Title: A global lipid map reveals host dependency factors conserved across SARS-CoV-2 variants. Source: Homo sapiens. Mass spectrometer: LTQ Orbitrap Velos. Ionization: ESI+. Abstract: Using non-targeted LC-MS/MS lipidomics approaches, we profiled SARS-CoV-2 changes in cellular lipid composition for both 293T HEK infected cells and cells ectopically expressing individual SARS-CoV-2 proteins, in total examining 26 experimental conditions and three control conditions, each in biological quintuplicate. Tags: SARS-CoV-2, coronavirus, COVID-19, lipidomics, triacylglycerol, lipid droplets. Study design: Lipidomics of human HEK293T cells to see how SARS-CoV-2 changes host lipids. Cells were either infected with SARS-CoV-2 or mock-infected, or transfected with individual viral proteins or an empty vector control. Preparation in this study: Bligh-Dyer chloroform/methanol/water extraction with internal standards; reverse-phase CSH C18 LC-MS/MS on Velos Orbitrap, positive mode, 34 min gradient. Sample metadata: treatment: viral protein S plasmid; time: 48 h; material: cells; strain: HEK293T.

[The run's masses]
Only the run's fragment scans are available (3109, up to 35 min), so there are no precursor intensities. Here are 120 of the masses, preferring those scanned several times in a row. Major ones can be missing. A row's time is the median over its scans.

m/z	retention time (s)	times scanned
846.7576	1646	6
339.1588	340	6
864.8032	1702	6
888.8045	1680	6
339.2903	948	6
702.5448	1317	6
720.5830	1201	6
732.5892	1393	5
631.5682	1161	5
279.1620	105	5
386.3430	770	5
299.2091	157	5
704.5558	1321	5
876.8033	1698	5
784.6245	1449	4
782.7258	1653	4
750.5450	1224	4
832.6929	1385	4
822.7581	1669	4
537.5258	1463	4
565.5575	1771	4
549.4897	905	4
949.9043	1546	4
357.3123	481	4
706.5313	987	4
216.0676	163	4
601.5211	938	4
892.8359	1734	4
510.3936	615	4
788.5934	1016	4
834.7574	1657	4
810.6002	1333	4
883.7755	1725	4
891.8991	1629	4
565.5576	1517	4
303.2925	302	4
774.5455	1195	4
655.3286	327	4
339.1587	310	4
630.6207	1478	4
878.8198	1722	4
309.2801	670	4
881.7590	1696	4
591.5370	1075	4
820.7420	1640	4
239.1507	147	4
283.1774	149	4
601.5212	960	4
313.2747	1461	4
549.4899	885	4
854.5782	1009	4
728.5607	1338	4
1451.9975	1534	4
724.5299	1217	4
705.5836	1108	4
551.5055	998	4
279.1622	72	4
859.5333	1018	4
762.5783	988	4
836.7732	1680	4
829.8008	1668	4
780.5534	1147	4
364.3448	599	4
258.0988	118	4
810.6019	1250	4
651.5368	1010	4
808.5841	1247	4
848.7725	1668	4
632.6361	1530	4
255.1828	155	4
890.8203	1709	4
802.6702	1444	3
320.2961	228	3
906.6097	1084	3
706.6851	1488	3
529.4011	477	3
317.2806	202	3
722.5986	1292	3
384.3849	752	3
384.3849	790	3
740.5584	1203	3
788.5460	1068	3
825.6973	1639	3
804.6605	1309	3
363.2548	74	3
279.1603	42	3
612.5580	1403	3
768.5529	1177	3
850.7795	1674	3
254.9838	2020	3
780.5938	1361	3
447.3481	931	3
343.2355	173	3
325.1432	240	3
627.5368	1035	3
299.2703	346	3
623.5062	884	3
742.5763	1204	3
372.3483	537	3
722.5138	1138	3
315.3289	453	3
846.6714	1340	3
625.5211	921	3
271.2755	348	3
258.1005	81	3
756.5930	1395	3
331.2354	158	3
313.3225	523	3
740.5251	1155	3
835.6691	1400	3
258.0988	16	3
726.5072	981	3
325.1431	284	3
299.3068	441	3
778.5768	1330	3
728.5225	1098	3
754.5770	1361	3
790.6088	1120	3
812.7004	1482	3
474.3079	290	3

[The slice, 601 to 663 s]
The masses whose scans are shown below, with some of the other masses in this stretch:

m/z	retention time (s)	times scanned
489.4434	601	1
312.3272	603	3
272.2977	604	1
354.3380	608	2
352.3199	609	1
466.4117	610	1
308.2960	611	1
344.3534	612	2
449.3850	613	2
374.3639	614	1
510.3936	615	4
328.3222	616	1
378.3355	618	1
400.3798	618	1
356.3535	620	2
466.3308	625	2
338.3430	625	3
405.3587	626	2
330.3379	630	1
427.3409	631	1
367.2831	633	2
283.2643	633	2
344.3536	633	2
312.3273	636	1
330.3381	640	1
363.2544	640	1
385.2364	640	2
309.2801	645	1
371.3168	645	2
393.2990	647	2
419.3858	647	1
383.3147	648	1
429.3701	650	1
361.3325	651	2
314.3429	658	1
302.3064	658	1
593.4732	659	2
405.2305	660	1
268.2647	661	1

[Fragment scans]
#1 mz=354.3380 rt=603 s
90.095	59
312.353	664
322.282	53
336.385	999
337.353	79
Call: Ion formula probably C22H44NO2+. This scan alone may not settle the call. Much of the strong signal is not assigned to this ion.

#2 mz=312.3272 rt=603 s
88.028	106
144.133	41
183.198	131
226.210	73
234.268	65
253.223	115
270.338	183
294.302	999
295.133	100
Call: Ion formula probably C20H42NO+. This scan alone may not settle the call. Much of the strong signal is not assigned to this ion.

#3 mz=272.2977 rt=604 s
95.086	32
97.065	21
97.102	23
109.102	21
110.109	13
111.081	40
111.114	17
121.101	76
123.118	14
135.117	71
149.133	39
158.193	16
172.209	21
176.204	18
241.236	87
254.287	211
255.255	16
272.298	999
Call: Mass differences fit H2O to 254.287. No formula scored well. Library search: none.

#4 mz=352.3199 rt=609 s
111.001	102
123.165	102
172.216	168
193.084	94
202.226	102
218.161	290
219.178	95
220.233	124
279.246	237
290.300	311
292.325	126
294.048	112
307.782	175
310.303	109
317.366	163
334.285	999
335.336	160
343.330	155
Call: Ion formula probably C20H43NNaO2+. This ion alone may not settle the call. Much of the strong signal is not assigned to this ion.

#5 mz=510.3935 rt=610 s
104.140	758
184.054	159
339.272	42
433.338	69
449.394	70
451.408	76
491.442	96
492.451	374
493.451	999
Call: Ion formula probably C26H57NO6P+. Much of the strong signal is not assigned to this ion.

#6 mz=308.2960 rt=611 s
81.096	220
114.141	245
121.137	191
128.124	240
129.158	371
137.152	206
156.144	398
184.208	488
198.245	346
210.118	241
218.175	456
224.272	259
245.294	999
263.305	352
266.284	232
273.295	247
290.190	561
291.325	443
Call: Ion formula C20H38NO+; adduct and structure open. This scan alone may not settle the call. Much of the strong signal is not assigned to this ion.

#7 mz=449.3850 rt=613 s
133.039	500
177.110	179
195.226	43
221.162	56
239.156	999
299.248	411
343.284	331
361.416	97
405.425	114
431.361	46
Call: Ion formula C25H53O6+; adduct and structure open. This scan alone may not settle the call. Much of the strong signal is not assigned to this ion.

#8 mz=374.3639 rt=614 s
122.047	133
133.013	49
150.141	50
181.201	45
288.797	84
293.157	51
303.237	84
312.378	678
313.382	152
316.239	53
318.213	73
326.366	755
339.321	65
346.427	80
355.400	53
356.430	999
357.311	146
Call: Ion formula probably C22H48NO3+. This scan alone may not settle the call. Much of the strong signal is not assigned to this ion.

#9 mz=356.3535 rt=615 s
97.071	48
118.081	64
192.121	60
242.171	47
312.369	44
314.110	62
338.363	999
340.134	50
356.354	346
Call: Ion formula probably C22H46NO2+. Much of the strong signal is not assigned to this ion.

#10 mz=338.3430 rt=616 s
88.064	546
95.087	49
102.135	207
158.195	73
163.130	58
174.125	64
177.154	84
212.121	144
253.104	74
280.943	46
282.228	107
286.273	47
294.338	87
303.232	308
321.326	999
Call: Ion formula probably C22H44NO+. This scan alone may not settle the call. Much of the strong signal is not assigned to this ion.

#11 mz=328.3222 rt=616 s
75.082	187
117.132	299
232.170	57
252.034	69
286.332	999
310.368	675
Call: Ion formula C20H42NO2+; adduct and structure open. This scan alone may not settle the call. Much of the strong signal is not assigned to this ion.

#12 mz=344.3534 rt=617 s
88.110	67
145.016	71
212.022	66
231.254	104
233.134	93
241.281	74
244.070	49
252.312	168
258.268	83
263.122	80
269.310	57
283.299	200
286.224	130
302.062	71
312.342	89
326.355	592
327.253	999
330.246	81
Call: Ion formula probably C21H46NO2+. Much of the strong signal is not assigned to this ion.

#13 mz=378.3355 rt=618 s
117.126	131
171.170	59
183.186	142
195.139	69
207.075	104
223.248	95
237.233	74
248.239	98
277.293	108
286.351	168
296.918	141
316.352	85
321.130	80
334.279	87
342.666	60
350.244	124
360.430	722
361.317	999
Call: Ion formula probably C22H45NNaO2+. This ion alone may not settle the call. Much of the strong signal is not assigned to this ion.

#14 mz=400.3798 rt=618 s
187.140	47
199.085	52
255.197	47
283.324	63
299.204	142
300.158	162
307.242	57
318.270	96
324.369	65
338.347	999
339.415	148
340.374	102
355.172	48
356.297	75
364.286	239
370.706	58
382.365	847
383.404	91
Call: Ion formula probably C24H50NO3+. Much of the strong signal is not assigned to this ion.

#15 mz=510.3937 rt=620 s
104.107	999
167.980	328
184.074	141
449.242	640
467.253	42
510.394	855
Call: Tentatively the lipid LPC O-18:0 (C26H56NO6P, [M+H]+).
Fragment ions:
510.394 C26H57NO6P+ (precursor)
184.074 C5H15NO4P+
104.107 C5H14NO+

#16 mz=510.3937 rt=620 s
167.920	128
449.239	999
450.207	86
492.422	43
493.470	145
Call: Ion formula probably C26H57NO6P+. Much of the strong signal is not assigned to this ion.

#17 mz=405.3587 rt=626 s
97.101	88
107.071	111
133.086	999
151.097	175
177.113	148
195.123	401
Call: Likely formula C23H48O5 ([M+H]+, ion C23H49O5+).
Fragment ions:
195.123 C8H19O5+
151.097 C6H15O4+
107.071 C4H11O3+
97.101 C7H13+

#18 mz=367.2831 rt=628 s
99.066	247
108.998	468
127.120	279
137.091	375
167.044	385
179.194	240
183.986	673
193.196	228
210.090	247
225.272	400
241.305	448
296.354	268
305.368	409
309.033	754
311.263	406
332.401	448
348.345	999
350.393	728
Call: Ion formula C20H40NaO4+; adduct and structure open. This ion alone may not settle the call. Much of the strong signal is not assigned to this ion.

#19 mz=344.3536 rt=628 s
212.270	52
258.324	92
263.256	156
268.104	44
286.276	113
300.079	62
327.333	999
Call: Ion formula probably C21H46NO2+. Much of the strong signal is not assigned to this ion.

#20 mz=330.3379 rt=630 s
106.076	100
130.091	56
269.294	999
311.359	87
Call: Ion formula probably C20H44NO2+. Much of the strong signal is not assigned to this ion.

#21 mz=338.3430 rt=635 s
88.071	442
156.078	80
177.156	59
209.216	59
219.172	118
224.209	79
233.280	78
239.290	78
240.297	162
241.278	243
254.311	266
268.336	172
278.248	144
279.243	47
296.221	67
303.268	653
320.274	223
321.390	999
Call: Ion formula probably C22H44NO+. This scan alone may not settle the call. Much of the strong signal is not assigned to this ion.

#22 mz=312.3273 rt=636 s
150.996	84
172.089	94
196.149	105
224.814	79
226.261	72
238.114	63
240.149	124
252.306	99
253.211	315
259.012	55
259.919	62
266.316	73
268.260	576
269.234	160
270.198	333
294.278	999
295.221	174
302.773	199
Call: Ion formula probably C20H42NO+. This scan alone may not settle the call. Much of the strong signal is not assigned to this ion.

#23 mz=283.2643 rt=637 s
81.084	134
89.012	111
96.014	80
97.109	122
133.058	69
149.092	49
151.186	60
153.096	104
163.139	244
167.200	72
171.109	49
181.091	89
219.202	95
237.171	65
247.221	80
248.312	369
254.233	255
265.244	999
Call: Ion formula probably C18H35O2+. Much of the strong signal is not assigned to this ion.

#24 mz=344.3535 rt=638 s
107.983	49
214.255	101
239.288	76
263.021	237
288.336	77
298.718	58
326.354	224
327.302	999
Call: Ion formula probably C21H46NO2+. Much of the strong signal is not assigned to this ion.

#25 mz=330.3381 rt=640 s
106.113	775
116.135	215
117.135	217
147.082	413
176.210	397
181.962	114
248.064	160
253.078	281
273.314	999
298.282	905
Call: Ion formula probably C20H44NO2+. Much of the strong signal is not assigned to this ion.

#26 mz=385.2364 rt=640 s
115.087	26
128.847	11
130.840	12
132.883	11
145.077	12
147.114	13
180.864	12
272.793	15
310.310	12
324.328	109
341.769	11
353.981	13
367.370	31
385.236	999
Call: By mass alone: 147.114 C6H15N2O2+, 145.077 C9H9N2+, 115.087 C5H11N2O+. No formula scored well. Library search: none.

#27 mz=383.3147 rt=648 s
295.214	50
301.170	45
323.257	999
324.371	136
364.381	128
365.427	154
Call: Likely formula C21H44O4 ([M+Na]+, ion C21H44NaO4+). This ion alone may not settle the call.
Fragment ions:
323.257 C18H36NaO3+

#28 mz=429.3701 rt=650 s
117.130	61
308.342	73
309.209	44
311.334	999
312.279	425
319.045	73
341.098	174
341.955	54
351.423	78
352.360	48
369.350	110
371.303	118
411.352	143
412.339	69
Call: Ion formula probably C24H49N2O4+. Much of the strong signal is not assigned to this ion.

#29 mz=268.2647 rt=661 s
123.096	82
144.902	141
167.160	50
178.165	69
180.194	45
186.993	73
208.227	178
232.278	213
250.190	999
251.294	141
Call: Ion formula probably C17H34NO+. Possibly formed in the source. Much of the strong signal is not assigned to this ion.

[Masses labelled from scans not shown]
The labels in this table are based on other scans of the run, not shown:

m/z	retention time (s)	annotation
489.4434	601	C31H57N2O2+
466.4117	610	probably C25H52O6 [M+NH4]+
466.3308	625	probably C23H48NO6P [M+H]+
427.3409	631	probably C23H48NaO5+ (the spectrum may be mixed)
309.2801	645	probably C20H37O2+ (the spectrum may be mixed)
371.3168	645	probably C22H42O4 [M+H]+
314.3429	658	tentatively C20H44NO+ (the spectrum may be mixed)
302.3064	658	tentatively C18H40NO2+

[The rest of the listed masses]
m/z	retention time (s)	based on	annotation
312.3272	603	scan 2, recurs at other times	tentatively C20H42NO+ (the spectrum may be mixed) (perhaps background, or a peak's tail)
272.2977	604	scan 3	unknown
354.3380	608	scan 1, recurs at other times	tentatively C22H44NO2+ (the spectrum may be mixed) (perhaps background, or a peak's tail)
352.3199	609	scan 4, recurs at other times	tentatively C20H43NNaO2+ (the spectrum may be mixed) (perhaps background, or a peak's tail)
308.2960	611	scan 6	probably C20H38NO+ (the spectrum may be mixed)
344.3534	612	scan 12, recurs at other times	tentatively C21H46NO2+ (the spectrum may be mixed) (perhaps background, or a peak's tail)
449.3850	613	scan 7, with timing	probably [M+H]+ of the molecule that gives 466.4117 (C25H52O6)
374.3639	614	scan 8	tentatively C22H48NO3+ (the spectrum may be mixed)
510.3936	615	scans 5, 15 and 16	tentatively LPC O-18:0, C26H56NO6P [M+H]+
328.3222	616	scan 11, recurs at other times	probably C20H42NO2+ (the spectrum may be mixed) (perhaps background, or a peak's tail)
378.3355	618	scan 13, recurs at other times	tentatively C22H45NNaO2+ (the spectrum may be mixed) (perhaps background, or a peak's tail)
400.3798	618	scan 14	tentatively C24H50NO3+ (the spectrum may be mixed)
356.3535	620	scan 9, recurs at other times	tentatively C22H46NO2+ (the spectrum may be mixed) (perhaps background, or a peak's tail)
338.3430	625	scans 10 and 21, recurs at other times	tentatively C22H44NO+ (the spectrum may be mixed) (perhaps background, or a peak's tail)
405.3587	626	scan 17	probably C23H48O5 [M+H]+
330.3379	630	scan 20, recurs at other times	tentatively C20H44NO2+ (the spectrum may be mixed) (perhaps background, or a peak's tail)
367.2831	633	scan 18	probably C20H40NaO4+ (the spectrum may be mixed)
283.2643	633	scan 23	tentatively C18H35O2+ (the spectrum may be mixed)
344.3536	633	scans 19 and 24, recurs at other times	tentatively C21H46NO2+ (the spectrum may be mixed) (perhaps background, or a peak's tail)
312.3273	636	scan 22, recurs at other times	tentatively C20H42NO+ (the spectrum may be mixed) (perhaps background, or a peak's tail)
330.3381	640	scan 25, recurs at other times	tentatively C20H44NO2+ (the spectrum may be mixed) (perhaps background, or a peak's tail)
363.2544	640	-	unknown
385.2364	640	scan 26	unknown
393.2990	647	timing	probably [M+Na]+ of the molecule that gives 371.3168 (C22H42O4)
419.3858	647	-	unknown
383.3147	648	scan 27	probably C21H44O4 [M+Na]+
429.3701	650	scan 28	tentatively C24H49N2O4+ (the spectrum may be mixed)
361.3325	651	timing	probably [M+H]+ of the molecule that gives 383.3147 (C21H44O4)
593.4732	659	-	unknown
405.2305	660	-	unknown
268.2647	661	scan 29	tentatively C17H34NO+ (the spectrum may be mixed)

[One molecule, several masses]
- At 610 s, 2 masses probably come from one molecule, C25H52O6: 466.4117 [M+NH4]+ and 449.3850 [M+H]+.
- At 645 s, 2 masses probably come from one molecule, C22H42O4: 371.3168 [M+H]+ and 393.2990 [M+Na]+.
- At 648 s, 2 masses probably come from one molecule, C21H44O4: 383.3147 [M+Na]+ and 361.3325 [M+H]+.